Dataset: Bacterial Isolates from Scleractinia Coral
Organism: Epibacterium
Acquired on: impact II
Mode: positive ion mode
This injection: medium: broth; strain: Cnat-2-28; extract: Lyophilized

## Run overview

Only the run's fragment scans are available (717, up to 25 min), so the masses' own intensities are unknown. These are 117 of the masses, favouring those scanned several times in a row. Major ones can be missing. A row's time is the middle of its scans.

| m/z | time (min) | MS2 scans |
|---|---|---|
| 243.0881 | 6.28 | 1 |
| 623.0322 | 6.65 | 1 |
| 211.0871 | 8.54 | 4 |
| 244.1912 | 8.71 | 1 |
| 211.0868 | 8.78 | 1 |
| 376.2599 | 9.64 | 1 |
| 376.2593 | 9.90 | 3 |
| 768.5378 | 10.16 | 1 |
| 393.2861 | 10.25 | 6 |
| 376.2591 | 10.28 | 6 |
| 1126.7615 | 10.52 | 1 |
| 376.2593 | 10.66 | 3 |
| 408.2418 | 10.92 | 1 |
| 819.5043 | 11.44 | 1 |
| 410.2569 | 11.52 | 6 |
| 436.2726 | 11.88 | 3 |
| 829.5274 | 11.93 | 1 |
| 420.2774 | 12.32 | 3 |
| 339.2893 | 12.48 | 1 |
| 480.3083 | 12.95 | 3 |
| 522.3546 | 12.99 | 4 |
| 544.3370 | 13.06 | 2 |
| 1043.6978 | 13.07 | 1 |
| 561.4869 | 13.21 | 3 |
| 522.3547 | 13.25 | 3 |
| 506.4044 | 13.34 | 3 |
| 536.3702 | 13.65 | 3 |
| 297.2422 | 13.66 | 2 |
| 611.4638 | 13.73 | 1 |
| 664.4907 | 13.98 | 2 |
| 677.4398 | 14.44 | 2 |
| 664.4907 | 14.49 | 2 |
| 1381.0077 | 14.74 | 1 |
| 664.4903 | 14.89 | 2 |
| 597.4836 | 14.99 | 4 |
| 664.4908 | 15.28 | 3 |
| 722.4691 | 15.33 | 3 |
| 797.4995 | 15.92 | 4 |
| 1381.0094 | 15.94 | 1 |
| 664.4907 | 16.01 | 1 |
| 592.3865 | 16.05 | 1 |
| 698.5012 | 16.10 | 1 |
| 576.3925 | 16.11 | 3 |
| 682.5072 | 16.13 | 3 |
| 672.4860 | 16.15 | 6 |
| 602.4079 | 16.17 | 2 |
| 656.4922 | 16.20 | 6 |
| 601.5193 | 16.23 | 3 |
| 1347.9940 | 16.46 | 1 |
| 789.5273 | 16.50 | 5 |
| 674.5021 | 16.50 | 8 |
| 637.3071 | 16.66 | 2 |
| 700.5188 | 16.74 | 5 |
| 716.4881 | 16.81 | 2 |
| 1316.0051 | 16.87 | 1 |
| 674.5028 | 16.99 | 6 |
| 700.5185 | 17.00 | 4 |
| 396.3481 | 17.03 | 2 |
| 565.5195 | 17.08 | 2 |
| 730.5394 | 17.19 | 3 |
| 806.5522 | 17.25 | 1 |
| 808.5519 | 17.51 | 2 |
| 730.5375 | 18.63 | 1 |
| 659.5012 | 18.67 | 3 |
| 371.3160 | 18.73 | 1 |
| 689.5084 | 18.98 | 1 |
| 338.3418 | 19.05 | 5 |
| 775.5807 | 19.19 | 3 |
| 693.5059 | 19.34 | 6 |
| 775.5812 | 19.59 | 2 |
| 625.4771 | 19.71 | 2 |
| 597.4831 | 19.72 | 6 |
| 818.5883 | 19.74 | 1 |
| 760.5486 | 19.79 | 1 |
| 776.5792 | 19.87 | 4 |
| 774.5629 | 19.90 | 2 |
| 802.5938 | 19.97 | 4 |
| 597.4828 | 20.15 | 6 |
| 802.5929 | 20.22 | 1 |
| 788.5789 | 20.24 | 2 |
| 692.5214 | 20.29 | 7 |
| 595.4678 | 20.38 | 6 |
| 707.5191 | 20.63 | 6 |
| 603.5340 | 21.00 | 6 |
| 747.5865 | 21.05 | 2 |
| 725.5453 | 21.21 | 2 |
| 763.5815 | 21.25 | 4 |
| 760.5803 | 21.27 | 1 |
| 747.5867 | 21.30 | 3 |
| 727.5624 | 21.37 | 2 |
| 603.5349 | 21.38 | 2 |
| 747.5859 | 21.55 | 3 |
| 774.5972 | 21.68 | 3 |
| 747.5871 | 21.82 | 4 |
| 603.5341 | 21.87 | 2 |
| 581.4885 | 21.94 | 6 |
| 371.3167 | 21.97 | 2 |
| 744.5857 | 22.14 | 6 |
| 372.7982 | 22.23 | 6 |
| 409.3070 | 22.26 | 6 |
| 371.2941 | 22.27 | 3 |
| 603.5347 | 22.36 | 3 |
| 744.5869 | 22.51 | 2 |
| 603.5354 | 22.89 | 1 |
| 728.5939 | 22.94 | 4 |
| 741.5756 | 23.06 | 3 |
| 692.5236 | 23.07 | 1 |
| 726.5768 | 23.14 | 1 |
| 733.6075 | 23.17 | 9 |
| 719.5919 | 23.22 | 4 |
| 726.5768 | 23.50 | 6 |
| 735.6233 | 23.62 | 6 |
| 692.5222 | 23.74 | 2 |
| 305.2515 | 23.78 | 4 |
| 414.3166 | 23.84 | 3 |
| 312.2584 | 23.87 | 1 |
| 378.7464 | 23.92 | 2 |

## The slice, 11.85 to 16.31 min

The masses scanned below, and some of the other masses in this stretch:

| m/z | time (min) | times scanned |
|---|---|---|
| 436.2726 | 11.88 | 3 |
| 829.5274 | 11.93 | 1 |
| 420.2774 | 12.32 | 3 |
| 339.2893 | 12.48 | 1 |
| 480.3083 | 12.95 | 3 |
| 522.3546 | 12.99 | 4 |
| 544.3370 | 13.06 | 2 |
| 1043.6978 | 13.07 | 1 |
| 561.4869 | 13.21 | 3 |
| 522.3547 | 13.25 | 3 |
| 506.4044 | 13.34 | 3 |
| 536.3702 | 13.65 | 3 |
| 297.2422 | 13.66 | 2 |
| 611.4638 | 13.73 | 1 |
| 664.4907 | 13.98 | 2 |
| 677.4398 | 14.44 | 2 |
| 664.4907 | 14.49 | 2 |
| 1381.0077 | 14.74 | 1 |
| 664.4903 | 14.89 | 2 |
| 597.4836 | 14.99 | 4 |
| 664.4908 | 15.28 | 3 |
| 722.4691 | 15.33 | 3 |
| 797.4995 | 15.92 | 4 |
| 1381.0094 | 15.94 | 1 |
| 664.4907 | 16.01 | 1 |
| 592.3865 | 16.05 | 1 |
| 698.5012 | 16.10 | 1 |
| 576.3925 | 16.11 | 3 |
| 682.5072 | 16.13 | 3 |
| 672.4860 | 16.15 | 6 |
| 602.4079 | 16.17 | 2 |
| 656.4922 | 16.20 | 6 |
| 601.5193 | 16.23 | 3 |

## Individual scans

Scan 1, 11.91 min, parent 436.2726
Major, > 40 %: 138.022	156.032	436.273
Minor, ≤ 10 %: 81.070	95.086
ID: Ion formula probably C21H42NO6S+.
Annotated peaks: 138.022 C3H8NO3S+; 156.032 C3H10NO4S+; 436.273 precursor

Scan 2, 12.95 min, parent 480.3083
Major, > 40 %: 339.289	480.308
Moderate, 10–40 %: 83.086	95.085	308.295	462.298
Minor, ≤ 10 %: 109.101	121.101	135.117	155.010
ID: [M+H]+ of LPE 18:1, C23H46NO7P (rule-based lipid annotation).
Annotated peaks: 83.086 C6H11+; 95.085 C7H11+; 109.101 C8H13+; 121.101 C9H13+; 135.117 C10H15+; 308.295 C20H38NO+; 339.289 C21H39O3+; 462.298 C23H45NO6P+; 480.308 precursor

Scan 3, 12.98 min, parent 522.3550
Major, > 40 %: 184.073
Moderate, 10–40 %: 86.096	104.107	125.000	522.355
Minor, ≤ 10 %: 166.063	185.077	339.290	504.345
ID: [M+H]+ of LPC 18:1, C26H52NO7P (rule-based lipid annotation). Double-bond position and branching are not determined.
Annotated peaks: 86.096 C5H12N+; 104.107 C5H14NO+; 125.000 C2H6O4P+; 184.073 C5H15NO4P+; 522.355 precursor

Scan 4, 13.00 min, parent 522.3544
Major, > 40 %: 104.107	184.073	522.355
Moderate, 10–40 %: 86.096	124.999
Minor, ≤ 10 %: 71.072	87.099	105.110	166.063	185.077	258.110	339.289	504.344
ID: Fragments are those of a lysophosphatidylcholine. Mass fits LPC 18:1, C26H52NO7P, as [M+H]+.
Annotated peaks: 86.096 C5H12N+; 104.107 C5H14NO+; 124.999 C2H6O4P+; 184.073 C5H15NO4P+; 522.355 precursor

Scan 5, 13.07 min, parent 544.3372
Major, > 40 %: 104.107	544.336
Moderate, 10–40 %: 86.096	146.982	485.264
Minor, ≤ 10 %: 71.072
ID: Comes out with scan 3, and the two masses fit one molecule, C26H52NO7P, as [M+H]+ there and [M+Na]+ here. So this ion is probably C26H52NNaO7P+.
Annotated peaks: 86.096 C5H12N+; 104.107 C5H14NO+; 146.982 C2H5NaO4P+; 485.264 C23H43NaO7P+; 544.336 precursor

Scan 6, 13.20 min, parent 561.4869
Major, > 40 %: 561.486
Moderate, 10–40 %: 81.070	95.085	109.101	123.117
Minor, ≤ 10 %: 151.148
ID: Composition C36H65O4+; not identified further.
Annotated peaks: 81.070 C6H9+; 95.085 C7H11+; 109.101 C8H13+; 123.117 C9H15+; 151.148 C11H19+; 561.486 precursor

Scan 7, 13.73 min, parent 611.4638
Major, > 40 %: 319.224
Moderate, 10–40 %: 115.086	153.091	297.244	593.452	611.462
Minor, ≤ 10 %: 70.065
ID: Small ions: 115.086 C5H11N2O+. Candidate ion formulas, none certain: C35H59N6O3+, score 0.33.

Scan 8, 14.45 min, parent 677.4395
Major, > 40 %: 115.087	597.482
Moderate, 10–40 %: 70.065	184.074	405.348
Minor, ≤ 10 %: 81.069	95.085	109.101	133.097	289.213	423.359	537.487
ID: Precursor loses SO3 to 597.482. Small ions: 133.097 C5H13N2O2+, 115.087 C5H11N2O+, 95.085 C7H11+, 70.065 C4H8N+. Often a marker: 70.065 (proline immonium); isomers are possible.

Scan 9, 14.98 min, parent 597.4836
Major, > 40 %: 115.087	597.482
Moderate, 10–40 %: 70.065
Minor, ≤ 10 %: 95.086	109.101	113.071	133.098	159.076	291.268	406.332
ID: Ion formula probably C34H65N2O6+. Class: Carboxylic acids and derivatives.
Annotated peaks: 70.065 C4H8N+; 115.087 C5H11N2O+; 133.098 C5H13N2O2+; 406.332 C25H44NO3+; 597.482 precursor

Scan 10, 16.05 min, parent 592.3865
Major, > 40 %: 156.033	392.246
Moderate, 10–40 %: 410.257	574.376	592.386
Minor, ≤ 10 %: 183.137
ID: Precursor loses H2O to 574.376. Candidate ion formulas, none certain: C33H55ClN3O4+, score 0.09.

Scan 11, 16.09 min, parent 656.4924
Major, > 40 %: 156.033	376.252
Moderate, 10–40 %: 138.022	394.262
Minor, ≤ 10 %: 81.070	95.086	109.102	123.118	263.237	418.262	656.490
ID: Ion formula probably C37H70NO6S+.
Annotated peaks: 138.022 C3H8NO3S+; 156.033 C3H10NO4S+; 263.237 C18H31O+; 376.252 C19H38NO4S+; 394.262 C19H40NO5S+; 418.262 C21H40NO5S+; 656.490 precursor

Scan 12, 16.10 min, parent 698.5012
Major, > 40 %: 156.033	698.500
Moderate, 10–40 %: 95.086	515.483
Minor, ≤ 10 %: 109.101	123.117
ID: Small ions: 123.117 C9H15+, 109.101 C8H13+, 95.086 C7H11+. Candidate ion formulas, none certain: C39H72NO7S+, score 0.10.

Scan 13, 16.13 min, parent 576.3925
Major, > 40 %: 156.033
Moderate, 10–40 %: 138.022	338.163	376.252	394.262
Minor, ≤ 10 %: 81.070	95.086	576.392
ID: Small ions: 95.086 C7H11+, 81.070 C6H9+. Candidate ion formulas, none certain: C30H58NO7S+, score 0.10.

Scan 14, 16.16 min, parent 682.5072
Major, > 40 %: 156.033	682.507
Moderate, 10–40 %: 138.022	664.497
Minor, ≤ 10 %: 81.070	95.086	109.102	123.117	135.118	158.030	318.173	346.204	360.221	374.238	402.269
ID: Precursor loses H2O to 664.497. Small ions: 109.102 C8H13+, 95.086 C7H11+.

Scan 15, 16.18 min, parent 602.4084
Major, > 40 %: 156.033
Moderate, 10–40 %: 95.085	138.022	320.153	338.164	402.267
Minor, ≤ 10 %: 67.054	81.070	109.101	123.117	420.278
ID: Small ions: 95.085 C7H11+, 81.070 C6H9+. Candidate ion formulas, none certain: C32H60NO7S+, score 0.19.

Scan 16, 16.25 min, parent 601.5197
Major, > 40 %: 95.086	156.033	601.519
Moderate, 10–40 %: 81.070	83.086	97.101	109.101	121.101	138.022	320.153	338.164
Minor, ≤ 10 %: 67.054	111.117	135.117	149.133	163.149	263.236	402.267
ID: Small ions: 149.133 C11H17+, 135.117 C10H15+, 121.101 C9H13+, 109.101 C8H13+, 97.101 C7H13+, 95.086 C7H11+, 83.086 C6H11+, 81.070 C6H9+, 67.054 C5H7+.

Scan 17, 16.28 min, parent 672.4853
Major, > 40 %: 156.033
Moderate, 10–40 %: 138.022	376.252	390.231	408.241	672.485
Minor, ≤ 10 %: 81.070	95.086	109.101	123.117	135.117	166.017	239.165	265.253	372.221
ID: Candidate ion formulas, none certain: C37H70NO7S+, score 0.84. If right, neutral C37H69NO7S, [M+H]+. Assuming C37H70NO7S+: assigned ions: 408.241 C19H38NO6S+, 390.231 C19H36NO5S+, 376.252 C19H38NO4S+, 156.033 C3H10NO4S+, 138.022 C3H8NO3S+, 95.086 C7H11+.

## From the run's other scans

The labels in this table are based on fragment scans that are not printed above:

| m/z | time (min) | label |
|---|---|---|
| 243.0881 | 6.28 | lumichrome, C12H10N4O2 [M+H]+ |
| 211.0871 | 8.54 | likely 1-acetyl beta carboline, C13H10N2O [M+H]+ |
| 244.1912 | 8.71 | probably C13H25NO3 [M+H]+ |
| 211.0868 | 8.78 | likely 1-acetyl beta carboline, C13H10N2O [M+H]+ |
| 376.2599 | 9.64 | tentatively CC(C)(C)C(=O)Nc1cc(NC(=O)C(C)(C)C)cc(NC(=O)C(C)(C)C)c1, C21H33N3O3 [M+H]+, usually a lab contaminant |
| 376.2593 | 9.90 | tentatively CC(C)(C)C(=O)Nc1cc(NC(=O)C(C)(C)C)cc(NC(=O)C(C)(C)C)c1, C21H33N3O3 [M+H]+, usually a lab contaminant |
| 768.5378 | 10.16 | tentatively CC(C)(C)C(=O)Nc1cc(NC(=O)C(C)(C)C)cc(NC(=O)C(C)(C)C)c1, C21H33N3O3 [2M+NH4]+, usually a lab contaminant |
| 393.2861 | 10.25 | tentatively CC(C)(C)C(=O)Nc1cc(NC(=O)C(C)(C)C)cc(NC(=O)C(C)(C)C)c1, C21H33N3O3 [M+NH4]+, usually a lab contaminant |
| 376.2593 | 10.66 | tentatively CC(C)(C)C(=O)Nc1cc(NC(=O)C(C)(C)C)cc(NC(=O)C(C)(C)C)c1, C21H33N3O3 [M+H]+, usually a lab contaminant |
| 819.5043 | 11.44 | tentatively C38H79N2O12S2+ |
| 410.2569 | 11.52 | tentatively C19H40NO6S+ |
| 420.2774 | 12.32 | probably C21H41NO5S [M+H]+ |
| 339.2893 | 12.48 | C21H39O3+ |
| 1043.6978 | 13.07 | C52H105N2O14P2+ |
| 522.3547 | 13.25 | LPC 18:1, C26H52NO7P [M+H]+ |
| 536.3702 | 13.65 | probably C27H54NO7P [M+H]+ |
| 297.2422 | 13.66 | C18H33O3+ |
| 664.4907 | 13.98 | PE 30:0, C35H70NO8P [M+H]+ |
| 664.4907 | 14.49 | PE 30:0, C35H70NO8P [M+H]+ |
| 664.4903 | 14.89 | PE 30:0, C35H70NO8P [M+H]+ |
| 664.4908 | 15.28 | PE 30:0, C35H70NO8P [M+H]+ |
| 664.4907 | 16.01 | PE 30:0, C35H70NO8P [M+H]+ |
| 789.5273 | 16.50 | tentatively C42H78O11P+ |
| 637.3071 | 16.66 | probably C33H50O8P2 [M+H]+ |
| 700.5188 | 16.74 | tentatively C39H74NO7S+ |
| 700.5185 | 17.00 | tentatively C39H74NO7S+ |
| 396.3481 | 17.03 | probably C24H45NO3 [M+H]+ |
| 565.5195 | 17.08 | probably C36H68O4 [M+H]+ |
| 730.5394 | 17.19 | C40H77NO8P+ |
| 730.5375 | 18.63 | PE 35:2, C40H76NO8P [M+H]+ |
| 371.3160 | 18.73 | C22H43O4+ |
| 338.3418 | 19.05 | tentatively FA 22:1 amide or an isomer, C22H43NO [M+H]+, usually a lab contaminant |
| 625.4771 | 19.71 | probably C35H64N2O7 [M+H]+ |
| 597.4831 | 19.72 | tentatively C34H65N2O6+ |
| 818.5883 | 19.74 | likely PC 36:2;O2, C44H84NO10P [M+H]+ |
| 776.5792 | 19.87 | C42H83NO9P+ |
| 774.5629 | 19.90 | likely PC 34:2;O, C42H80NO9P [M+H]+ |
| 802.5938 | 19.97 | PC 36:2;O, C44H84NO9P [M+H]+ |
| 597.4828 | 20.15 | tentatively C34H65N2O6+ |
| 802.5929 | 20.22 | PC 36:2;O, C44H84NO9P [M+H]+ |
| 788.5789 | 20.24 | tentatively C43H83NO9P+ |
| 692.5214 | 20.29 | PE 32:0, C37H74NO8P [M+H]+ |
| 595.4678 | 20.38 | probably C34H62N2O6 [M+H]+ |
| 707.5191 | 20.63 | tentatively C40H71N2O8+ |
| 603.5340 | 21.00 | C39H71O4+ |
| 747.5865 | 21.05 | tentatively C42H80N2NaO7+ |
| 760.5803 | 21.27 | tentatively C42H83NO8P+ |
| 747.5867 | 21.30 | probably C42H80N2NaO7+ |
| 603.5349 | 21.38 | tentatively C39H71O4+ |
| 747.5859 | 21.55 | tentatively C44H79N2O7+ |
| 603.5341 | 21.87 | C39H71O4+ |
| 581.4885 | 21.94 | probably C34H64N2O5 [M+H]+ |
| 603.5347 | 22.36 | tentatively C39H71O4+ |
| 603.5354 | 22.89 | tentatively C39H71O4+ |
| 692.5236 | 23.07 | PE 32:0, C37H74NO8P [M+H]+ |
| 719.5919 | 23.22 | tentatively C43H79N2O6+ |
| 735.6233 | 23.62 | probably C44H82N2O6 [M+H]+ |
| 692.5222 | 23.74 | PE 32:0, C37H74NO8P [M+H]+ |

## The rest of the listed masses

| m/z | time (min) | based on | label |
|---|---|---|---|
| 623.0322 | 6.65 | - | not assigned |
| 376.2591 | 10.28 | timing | probably [M+H]+ of the molecule that gives 393.2861 (C21H33N3O3), usually a lab contaminant |
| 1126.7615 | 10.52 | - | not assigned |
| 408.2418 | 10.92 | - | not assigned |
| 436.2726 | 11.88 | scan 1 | tentatively C21H42NO6S+ |
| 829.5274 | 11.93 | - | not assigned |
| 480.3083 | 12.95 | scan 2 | LPE 18:1, C23H46NO7P [M+H]+ |
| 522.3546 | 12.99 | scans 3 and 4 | LPC 18:1, C26H52NO7P [M+H]+ |
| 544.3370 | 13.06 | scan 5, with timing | probably [M+Na]+ of the molecule that gives 522.3546 (LPC 18:1) |
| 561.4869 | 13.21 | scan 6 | C36H65O4+ |
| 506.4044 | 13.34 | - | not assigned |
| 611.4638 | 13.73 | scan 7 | not assigned |
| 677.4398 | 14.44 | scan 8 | not assigned |
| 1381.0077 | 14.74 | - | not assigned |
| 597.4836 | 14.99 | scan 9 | tentatively C34H65N2O6+ |
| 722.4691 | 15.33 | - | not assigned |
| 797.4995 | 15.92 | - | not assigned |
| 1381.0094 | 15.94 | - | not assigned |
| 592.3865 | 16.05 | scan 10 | not assigned |
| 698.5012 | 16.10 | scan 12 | not assigned |
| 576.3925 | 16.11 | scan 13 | not assigned |
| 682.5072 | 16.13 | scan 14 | not assigned |
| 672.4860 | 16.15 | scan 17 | not assigned |
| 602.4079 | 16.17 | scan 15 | not assigned |
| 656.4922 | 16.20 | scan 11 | tentatively C37H70NO6S+ |
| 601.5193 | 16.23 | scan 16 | not assigned |
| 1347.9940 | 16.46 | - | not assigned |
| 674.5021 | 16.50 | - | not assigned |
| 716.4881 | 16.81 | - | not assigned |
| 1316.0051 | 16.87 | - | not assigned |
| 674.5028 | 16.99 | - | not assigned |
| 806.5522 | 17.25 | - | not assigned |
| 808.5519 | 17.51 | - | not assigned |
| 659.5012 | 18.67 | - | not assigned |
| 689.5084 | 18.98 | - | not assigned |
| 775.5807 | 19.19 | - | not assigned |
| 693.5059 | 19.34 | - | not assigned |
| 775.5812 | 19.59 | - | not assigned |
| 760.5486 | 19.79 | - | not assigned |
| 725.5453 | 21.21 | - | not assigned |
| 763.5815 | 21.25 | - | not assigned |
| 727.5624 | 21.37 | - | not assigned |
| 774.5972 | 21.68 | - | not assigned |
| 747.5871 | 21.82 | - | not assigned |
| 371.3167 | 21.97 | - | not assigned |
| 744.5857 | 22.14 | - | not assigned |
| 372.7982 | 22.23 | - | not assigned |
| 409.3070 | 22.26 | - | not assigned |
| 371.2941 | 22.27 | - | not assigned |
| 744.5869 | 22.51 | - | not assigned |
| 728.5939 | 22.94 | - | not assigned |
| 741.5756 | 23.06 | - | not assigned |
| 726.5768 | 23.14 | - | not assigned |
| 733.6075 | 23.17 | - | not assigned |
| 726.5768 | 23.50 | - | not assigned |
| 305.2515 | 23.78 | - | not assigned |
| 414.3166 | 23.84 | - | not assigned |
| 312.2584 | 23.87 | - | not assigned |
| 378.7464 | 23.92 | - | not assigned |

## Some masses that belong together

- At 10.25 min, 2 masses probably come from one molecule, tentatively CC(C)(C)C(=O)Nc1cc(NC(=O)C(C)(C)C)cc(NC(=O)C(C)(C)C)c1 (C21H33N3O3), usually a lab contaminant: 393.2861 [M+NH4]+ and 376.2591 [M+H]+.
- At 12.99 min, 2 masses probably come from one molecule, LPC 18:1 (C26H52NO7P): 522.3546 [M+H]+ and 544.3370 [M+Na]+.